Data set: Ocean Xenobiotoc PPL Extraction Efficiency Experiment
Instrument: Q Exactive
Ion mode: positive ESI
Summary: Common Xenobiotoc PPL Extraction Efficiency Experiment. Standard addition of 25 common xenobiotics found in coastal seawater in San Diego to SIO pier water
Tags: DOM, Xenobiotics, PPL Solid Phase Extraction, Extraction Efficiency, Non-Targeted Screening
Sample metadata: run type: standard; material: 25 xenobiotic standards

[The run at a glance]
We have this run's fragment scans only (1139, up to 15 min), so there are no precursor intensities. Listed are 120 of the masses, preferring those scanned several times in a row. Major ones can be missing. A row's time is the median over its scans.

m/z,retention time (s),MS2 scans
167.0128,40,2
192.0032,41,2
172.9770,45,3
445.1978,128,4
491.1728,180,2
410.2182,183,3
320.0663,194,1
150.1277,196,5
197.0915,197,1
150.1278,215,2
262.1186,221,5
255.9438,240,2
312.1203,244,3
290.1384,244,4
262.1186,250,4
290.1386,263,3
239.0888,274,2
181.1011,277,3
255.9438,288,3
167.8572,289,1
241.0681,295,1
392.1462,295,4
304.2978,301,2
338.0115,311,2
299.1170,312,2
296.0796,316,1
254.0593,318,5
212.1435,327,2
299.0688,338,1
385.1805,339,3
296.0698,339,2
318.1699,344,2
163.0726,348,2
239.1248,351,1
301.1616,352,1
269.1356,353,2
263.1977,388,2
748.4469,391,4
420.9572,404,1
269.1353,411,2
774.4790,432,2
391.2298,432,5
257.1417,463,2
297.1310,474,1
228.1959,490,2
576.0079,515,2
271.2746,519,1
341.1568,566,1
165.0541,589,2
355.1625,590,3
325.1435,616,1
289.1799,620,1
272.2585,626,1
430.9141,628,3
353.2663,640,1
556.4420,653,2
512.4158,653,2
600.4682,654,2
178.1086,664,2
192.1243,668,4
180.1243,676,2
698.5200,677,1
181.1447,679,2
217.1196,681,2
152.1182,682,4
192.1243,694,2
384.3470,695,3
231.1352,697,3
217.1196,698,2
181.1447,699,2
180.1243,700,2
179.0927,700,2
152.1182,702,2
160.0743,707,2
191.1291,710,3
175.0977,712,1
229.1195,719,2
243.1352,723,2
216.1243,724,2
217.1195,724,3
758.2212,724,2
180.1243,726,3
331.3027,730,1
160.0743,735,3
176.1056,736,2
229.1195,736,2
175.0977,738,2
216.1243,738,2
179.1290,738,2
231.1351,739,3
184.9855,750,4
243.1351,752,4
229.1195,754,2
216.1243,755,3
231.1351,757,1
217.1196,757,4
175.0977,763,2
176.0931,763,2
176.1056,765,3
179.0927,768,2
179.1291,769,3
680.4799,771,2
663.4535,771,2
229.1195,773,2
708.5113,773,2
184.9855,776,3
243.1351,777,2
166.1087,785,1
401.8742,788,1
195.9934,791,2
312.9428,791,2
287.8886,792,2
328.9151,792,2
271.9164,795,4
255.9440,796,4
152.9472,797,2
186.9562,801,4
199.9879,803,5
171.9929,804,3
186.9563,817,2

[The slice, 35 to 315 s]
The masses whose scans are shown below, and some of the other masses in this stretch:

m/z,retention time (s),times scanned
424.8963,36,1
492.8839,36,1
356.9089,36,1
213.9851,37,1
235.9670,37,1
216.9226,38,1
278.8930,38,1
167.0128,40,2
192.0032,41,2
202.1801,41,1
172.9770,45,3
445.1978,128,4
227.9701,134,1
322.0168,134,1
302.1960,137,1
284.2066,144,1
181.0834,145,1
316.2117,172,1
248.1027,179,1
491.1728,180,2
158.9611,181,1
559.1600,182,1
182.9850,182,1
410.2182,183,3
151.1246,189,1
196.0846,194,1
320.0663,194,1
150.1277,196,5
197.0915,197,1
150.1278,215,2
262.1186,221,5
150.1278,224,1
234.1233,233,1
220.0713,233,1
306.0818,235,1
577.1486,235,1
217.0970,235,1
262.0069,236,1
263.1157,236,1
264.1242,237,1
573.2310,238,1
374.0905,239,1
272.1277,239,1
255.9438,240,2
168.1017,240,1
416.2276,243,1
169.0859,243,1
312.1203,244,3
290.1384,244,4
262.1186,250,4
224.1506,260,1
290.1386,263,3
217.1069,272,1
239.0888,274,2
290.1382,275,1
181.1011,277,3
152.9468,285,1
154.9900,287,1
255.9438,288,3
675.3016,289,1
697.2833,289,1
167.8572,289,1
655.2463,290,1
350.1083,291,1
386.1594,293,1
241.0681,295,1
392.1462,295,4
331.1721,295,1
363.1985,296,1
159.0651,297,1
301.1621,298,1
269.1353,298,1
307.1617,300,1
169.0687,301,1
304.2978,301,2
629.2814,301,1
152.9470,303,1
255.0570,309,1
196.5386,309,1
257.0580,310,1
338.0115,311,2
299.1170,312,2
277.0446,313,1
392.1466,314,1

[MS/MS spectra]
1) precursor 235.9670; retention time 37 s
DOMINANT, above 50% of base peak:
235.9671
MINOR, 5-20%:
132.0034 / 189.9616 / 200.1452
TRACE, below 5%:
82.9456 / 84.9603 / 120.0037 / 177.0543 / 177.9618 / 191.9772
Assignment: Neutral losses: CO2 to 191.9772, CH2O2 to 189.9616.

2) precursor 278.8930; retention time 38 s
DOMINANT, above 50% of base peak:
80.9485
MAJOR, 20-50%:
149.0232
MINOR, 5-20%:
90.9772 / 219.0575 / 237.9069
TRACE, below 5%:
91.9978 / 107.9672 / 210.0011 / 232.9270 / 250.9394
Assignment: Reads as inorganic or metal-containing ion. Confidence 0.80.

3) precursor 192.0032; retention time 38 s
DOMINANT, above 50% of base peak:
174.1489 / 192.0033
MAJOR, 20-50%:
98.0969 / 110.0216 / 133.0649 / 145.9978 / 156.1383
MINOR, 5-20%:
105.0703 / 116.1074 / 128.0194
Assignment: Ion formula C3H8NNaO5P+; adduct and structure open.

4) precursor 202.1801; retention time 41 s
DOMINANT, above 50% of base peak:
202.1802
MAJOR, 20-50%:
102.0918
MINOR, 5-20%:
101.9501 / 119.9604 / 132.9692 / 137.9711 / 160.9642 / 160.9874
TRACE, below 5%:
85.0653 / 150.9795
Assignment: Best ion formula, uncertain: C11H24NO2+. This scan alone may not settle the call.

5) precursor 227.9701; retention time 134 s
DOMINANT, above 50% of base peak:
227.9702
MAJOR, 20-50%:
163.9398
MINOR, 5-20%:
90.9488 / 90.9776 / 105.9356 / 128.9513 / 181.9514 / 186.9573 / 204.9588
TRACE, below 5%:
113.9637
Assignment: Reads as inorganic or metal-containing ion. Confidence 0.80.

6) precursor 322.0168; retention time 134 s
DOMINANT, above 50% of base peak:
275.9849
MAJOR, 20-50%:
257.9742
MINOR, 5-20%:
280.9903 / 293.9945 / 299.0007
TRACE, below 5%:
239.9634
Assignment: Reads as inorganic or metal-containing ion. Confidence 0.80.

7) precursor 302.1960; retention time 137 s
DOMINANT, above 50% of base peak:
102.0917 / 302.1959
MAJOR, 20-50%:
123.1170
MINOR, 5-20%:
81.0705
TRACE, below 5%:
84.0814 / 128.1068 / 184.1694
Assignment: Likely formula C15H27NO5 ([M+H]+, ion C15H28NO5+). Confidence 0.99.
Fragment ions:
  81.0705 = C6H9+
  84.0814 = C5H10N+
  102.0917 = C5H12NO+
  123.1170 = C9H15+
  302.1959 = C15H28NO5+ (precursor)
Ranked candidates for C15H27NO5 [M+H]+:
  CC1(C)CC(OC(=O)CCC(=O)O)CC(C)(C)N1CCO, p=61%
  CC1(C)CC(O)CC(C)(C)N1CCOC(=O)CCC(=O)O, p=5%
  CCON1C(C)(C)CC(OC(=O)CCC(=O)O)CC1(C)C, p=4%
  CC(O)N1C(C)(C)CC(OC(=O)CCC(=O)O)CC1(C)C, p=3%
  other, p=27%

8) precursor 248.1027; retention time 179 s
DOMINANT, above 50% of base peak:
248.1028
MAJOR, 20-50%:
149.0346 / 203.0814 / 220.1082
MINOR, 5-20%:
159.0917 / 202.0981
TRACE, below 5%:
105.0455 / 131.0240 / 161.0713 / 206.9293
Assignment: Likely formula C12H13N3O3 ([M+H]+, ion C12H14N3O3+). Confidence 0.75.
Fragment ions:
  105.0455 = C6H5N2+
  149.0346 = C7H5N2O2+
  159.0917 = C10H11N2+
  161.0713 = C9H9N2O+
  202.0981 = C11H12N3O+
  203.0814 = C11H11N2O2+
  220.1082 = C11H14N3O2+
  248.1028 = C12H14N3O3+ (precursor)

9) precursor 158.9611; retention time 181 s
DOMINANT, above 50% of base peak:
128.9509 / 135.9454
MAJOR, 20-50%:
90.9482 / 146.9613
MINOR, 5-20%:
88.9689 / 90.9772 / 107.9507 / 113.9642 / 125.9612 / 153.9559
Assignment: Reads as inorganic or metal-containing ion. Confidence 0.80.

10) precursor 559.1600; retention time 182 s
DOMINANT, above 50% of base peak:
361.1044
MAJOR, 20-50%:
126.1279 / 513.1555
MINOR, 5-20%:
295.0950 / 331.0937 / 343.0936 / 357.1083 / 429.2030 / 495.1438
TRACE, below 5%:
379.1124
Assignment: Neutral losses: CH2O2 to 513.1555, CH2O2 + H2O to 495.1438. Low-mass fragments fit 126.1279 C8H16N+.

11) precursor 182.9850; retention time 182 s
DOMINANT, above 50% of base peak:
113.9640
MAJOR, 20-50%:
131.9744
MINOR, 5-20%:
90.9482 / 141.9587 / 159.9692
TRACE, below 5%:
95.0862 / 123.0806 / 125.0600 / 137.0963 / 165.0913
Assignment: Reads as inorganic or metal-containing ion. Confidence 0.80.

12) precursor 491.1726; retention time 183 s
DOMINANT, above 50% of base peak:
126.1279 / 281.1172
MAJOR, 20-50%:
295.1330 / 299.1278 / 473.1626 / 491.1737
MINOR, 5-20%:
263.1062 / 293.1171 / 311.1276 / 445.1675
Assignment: Neutral losses: H2O to 473.1626, CH2O2 to 445.1675. Low-mass fragments fit 126.1279 C8H16N+.

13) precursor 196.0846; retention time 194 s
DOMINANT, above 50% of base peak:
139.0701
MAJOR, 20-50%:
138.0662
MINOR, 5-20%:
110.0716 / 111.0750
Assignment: Low-mass fragments fit 138.0662 C6H8N3O+, 110.0716 C5H8N3+.

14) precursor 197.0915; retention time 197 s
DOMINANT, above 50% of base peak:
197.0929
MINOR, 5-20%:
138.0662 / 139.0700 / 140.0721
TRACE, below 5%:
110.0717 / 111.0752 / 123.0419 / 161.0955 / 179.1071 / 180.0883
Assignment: Low-mass fragments fit 138.0662 C6H8N3O+.

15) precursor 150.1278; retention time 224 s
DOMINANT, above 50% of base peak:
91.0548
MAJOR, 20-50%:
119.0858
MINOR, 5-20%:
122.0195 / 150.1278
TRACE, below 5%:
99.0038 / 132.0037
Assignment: Ion formula C10H16N+; adduct and structure open. Confidence 1.00.
Fragment ions:
  91.0548 = C7H7+
  119.0858 = C9H11+
  150.1278 = C10H16N+ (precursor)

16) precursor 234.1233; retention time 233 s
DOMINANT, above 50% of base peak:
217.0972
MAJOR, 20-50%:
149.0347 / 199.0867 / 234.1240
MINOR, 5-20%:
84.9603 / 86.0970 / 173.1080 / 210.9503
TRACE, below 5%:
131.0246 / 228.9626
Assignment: Ion formula C12H16N3O2+; adduct and structure open. Confidence 1.00.
Fragment ions:
  86.0970 = C5H12N+
  149.0347 = C7H5N2O2+
  173.1080 = C11H13N2+
  199.0867 = C12H11N2O+
  217.0972 = C12H13N2O2+
  234.1240 = C12H16N3O2+ (precursor)

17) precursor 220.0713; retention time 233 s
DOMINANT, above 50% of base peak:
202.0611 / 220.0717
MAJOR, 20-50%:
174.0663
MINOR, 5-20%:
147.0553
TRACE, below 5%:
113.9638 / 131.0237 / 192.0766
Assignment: Ion formula C10H10N3O3+; adduct and structure open. Confidence 0.99.
Fragment ions:
  147.0553 = C8H7N2O+
  174.0663 = C9H8N3O+
  202.0611 = C10H8N3O2+
  220.0717 = C10H10N3O3+ (precursor)

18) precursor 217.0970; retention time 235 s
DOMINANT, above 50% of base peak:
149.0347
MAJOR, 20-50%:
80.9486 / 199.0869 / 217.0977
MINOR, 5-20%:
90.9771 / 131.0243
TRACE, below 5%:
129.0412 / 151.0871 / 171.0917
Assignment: Ion formula C12H13N2O2+; adduct and structure open. Confidence 0.99.
Fragment ions:
  149.0347 = C7H5N2O2+
  171.0917 = C11H11N2+
  199.0869 = C12H11N2O+
  217.0977 = C12H13N2O2+ (precursor)

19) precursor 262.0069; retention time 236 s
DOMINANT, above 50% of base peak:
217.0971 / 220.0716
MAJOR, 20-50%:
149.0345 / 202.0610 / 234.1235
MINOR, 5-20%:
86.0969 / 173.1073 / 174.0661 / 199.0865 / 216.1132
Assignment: Unassigned.

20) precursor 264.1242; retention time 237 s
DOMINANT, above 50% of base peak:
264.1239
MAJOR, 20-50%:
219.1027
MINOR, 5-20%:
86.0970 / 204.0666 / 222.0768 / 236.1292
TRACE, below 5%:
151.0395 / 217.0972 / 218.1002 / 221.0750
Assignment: Likely formula C14H17NO4 ([M+H]+, ion C14H18NO4+). Confidence 0.70.
Fragment ions:
  86.0970 = C5H12N+
  151.0395 = C8H7O3+
  204.0666 = C11H10NO3+
  219.1027 = C13H15O3+
  222.0768 = C11H12NO4+
  236.1292 = C13H18NO3+
  264.1239 = C14H18NO4+ (precursor)

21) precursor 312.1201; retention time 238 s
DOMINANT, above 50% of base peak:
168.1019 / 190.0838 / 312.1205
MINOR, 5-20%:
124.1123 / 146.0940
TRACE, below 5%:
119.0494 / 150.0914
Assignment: Best structure, with high confidence: Benzoylecgonine, CN1C2CCC1C(C(=O)O)C(OC(=O)c1ccccc1)C2 (C16H19NO4, [M+Na]+). Confidence 0.93. Class: Benzene and substituted derivatives.
Fragment ions:
  124.1123 = C8H14N+
  146.0940 = C8H13NNa+
  168.1019 = C9H14NO2+ (*C1CC2CCC(C1C(=O)O)N2C)
  190.0838 = C9H13NNaO2+
  312.1205 = C16H19NNaO4+ (precursor)
Ranked candidates for C16H19NO4 [M+Na]+:
  Benzoylecgonine, CN1C2CCC1C(C(=O)O)C(OC(=O)c1ccccc1)C2, p=93%
  other, p=7%

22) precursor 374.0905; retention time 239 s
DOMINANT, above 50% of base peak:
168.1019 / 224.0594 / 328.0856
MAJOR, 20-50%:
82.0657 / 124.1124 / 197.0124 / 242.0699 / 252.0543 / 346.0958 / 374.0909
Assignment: Best ion formula, uncertain: C15H20NO8S+. Confidence 0.53.
Fragment ions:
  82.0657 = C5H8N+
  124.1124 = C8H14N+
  168.1019 = C9H14NO2+
  197.0124 = C5H9O6S+
  224.0594 = C7H14NO5S+
  242.0699 = C7H16NO6S+
  252.0543 = C8H14NO6S+
  328.0856 = C14H18NO6S+
  346.0958 = C14H20NO7S+
  374.0909 = C15H20NO8S+ (precursor)

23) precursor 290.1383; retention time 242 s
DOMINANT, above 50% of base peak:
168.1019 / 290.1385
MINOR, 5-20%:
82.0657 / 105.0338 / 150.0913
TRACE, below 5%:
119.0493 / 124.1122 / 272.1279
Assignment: Comes out with scan 21, and together they fit one molecule, C16H19NO4, as [M+Na]+ there and [M+H]+ here. [M+H]+ of Benzoylecgonine (C16H19NO4); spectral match. CN1C2CCC1C(C(=O)O)C(OC(=O)c1ccccc1)C2.
Fragment ions:
  82.0657 = C5H8N+
  105.0338 = C7H5O+ benzoyl
  119.0493 = C8H7O+
  124.1122 = C8H14N+
  150.0913 = C9H12NO+
  168.1019 = C9H14NO2+ (*C1CC2CCC(C1C(=O)O)N2C)
  272.1279 = C16H18NO3+
  290.1385 = C16H20NO4+ (precursor)

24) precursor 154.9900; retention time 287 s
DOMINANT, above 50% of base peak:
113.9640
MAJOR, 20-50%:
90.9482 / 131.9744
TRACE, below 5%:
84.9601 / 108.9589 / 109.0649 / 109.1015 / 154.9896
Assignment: Reads as iron adduct ion (FeC4H7N2O+). Confidence 0.92.

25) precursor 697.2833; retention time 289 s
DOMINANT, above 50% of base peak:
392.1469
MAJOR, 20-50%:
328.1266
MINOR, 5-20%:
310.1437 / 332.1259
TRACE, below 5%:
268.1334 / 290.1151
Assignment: Formula candidates: C32H45N2O15+ 0.09.

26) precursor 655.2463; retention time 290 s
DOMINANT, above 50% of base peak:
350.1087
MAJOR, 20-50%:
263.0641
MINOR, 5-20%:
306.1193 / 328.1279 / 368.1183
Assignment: Formula candidates: C28H39N4O14+ 0.08.

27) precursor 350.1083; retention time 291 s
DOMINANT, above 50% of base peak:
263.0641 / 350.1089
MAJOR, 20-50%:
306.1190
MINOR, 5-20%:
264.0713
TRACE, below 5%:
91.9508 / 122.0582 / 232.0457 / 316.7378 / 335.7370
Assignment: Formula candidates: C13H20NO10+ 0.81. Under C13H20NO10+: peaks explained: 306.1190 C12H20NO8+, 264.0713 C9H14NO8+. Neutral losses: CO2 to 306.1190.

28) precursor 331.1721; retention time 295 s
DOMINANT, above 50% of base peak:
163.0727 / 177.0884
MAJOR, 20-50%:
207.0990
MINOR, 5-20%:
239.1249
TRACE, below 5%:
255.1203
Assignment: Best ion formula, uncertain: C12H23N6O5+. Confidence 0.78.
Fragment ions:
  207.0990 = C7H15N2O5+
  239.1249 = C9H15N6O2+
Ranked candidates:
  COCN(COC)c1nc(NC=O)nc(N(COC)COC)n1 as [M+H]+, p=8%
  COCN(CO)c1nc(N(CO)COC)nc(N(CO)COC)n1 as [M+H-H2O]+, p=6%
  COCN(CO)c1nc(N(CO)CO)nc(N(COC)COC)n1 as [M+H-H2O]+, p=3%
  other, p=83%

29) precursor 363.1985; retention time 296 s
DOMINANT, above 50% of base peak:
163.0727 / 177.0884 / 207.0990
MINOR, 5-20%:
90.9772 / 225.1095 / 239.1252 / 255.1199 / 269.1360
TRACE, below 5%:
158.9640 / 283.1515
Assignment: Tentatively COCN(CO)c1nc(N(CO)COC)nc(N(COC)COC)n1 or a related isomer (C13H26N6O6, [M+H]+). Confidence 0.52.
Fragment ions:
  207.0990 = C7H15N2O5+
  225.1095 = C7H17N2O6+
  239.1252 = C8H19N2O6+
  269.1360 = C10H17N6O3+
  283.1515 = C11H19N6O3+
Ranked candidates for C13H26N6O6 [M+H]+:
  COCN(CO)c1nc(N(CO)COC)nc(N(COC)COC)n1, p=28%
  COCN(COC)c1nc(N(CO)CO)nc(N(COC)COC)n1, p=23%
  other, p=49%

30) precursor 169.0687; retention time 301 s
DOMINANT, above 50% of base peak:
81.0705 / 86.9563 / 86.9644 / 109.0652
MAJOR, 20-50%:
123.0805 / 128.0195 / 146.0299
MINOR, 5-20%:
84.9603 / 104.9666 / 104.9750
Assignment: Low-mass fragments fit 123.0805 C8H11O+, 109.0652 C7H9O+, 81.0705 C6H9+.

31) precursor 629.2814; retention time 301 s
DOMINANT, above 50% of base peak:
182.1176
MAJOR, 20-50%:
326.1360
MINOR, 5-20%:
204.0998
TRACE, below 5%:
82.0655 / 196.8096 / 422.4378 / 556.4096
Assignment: [2M+Na]+ of C17H21NO4, probably Cocaine, COC(=O)C1C(OC(=O)c2ccccc2)CC2CCC1N2C. This ion alone may not settle the call. Confidence 0.74.
Fragment ions:
  182.1176 = C10H16NO2+ (*C1CC2CCC(C1C(=O)OC)N2C)
  204.0998 = C10H15NNaO2+
  326.1360 = C17H21NNaO4+

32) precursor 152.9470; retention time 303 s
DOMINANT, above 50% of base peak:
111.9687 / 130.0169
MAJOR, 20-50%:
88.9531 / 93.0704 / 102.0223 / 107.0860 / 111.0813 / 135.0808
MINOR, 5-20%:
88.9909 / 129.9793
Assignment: No confident match or formula.

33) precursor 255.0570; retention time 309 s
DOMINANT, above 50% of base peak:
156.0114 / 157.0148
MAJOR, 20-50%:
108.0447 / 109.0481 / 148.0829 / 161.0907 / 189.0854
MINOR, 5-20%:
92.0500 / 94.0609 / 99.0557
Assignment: Low-mass fragments fit 99.0557 C4H7N2O+, 92.0500 C6H6N+.

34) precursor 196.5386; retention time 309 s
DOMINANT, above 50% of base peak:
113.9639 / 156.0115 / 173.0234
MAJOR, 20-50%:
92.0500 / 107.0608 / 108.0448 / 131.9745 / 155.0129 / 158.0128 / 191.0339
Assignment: Not annotated.

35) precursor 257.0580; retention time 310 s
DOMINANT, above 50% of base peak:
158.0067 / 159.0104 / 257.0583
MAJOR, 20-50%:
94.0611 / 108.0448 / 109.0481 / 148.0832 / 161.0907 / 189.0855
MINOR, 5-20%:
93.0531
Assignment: Low-mass fragments fit 108.0448 C6H6NO+.

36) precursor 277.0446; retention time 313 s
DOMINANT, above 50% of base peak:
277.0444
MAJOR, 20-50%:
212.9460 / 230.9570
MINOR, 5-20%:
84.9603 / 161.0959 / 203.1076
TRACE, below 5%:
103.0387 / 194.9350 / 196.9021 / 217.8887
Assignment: Reads as inorganic or metal-containing ion. Confidence 0.80.

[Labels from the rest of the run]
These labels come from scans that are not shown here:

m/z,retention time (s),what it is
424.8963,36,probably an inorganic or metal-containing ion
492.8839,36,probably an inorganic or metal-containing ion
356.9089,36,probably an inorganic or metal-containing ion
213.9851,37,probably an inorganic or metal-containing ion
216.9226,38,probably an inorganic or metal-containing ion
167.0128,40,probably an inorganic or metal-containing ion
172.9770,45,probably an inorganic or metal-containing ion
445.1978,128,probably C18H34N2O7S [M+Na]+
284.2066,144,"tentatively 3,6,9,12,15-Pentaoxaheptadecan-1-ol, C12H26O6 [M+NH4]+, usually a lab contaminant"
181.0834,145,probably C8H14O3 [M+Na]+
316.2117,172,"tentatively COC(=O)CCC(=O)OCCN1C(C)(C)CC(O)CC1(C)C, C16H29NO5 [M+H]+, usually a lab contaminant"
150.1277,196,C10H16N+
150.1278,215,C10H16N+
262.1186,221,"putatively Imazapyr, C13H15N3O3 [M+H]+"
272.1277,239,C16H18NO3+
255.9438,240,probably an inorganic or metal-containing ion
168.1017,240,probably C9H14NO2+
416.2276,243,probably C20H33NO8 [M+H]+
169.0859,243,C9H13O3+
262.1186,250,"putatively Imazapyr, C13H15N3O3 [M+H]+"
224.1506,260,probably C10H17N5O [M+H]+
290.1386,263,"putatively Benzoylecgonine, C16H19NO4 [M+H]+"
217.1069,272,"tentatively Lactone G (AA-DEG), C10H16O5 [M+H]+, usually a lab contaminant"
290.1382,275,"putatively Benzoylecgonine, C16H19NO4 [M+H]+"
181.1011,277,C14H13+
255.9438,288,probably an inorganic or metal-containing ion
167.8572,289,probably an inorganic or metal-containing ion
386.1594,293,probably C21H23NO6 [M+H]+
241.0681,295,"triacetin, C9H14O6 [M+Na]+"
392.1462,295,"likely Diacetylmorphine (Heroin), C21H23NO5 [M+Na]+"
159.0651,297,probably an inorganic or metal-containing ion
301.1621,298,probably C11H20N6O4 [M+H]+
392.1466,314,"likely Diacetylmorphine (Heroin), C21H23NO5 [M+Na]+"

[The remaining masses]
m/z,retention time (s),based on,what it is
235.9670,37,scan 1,unknown
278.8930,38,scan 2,probably an inorganic or metal-containing ion
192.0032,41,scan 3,probably C3H8NNaO5P+
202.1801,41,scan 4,tentatively C11H24NO2+
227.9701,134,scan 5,probably an inorganic or metal-containing ion
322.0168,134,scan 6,probably an inorganic or metal-containing ion
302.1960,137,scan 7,probably C15H27NO5 [M+H]+
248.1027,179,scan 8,probably C12H13N3O3 [M+H]+
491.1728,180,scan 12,unknown
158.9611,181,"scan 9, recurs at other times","probably an inorganic or metal-containing ion (perhaps background, or a peak's tail)"
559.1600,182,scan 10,unknown
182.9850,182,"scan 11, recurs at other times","probably an inorganic or metal-containing ion (perhaps background, or a peak's tail)"
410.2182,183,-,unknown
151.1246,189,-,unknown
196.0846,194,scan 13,unknown
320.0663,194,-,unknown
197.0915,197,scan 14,unknown
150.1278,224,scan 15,C10H16N+
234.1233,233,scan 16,C12H16N3O2+
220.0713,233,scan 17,C10H10N3O3+
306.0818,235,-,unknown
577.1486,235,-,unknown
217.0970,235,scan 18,C12H13N2O2+
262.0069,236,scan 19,unknown
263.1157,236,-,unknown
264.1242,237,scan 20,probably C14H17NO4 [M+H]+
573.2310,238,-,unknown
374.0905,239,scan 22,tentatively C15H20NO8S+
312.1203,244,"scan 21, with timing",probably [M+Na]+ of the molecule that gives 290.1384 (putatively Benzoylecgonine)
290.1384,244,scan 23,"putatively Benzoylecgonine, C16H19NO4 [M+H]+"
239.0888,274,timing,"probably [M+Na]+ of the molecule that gives 217.1069 (tentatively Lactone G (AA-DEG)), usually a lab contaminant"
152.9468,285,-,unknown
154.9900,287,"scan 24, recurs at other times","probably an iron adduct ion (perhaps background, or a peak's tail)"
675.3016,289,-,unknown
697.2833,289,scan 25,unknown
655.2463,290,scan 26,unknown
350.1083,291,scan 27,unknown
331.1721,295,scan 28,tentatively C12H23N6O5+
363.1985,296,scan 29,"tentatively COCN(CO)c1nc(N(CO)COC)nc(N(COC)COC)n1 or an isomer, C13H26N6O6 [M+H]+, usually a lab contaminant"
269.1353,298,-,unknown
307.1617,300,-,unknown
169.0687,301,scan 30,unknown
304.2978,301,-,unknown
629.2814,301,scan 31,"likely Cocaine, C17H21NO4 [2M+Na]+"
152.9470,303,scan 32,unknown
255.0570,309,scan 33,unknown
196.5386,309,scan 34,unknown
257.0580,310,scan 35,unknown
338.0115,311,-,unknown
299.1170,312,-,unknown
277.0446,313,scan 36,probably an inorganic or metal-containing ion

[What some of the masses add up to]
- At 244 s, 2 masses probably come from one molecule, putatively Benzoylecgonine (C16H19NO4): 290.1384 [M+H]+ and 312.1203 [M+Na]+.
- At 272 s, 2 masses probably come from one molecule, tentatively Lactone G (AA-DEG) (C10H16O5), usually a lab contaminant: 217.1069 [M+H]+ and 239.0888 [M+Na]+.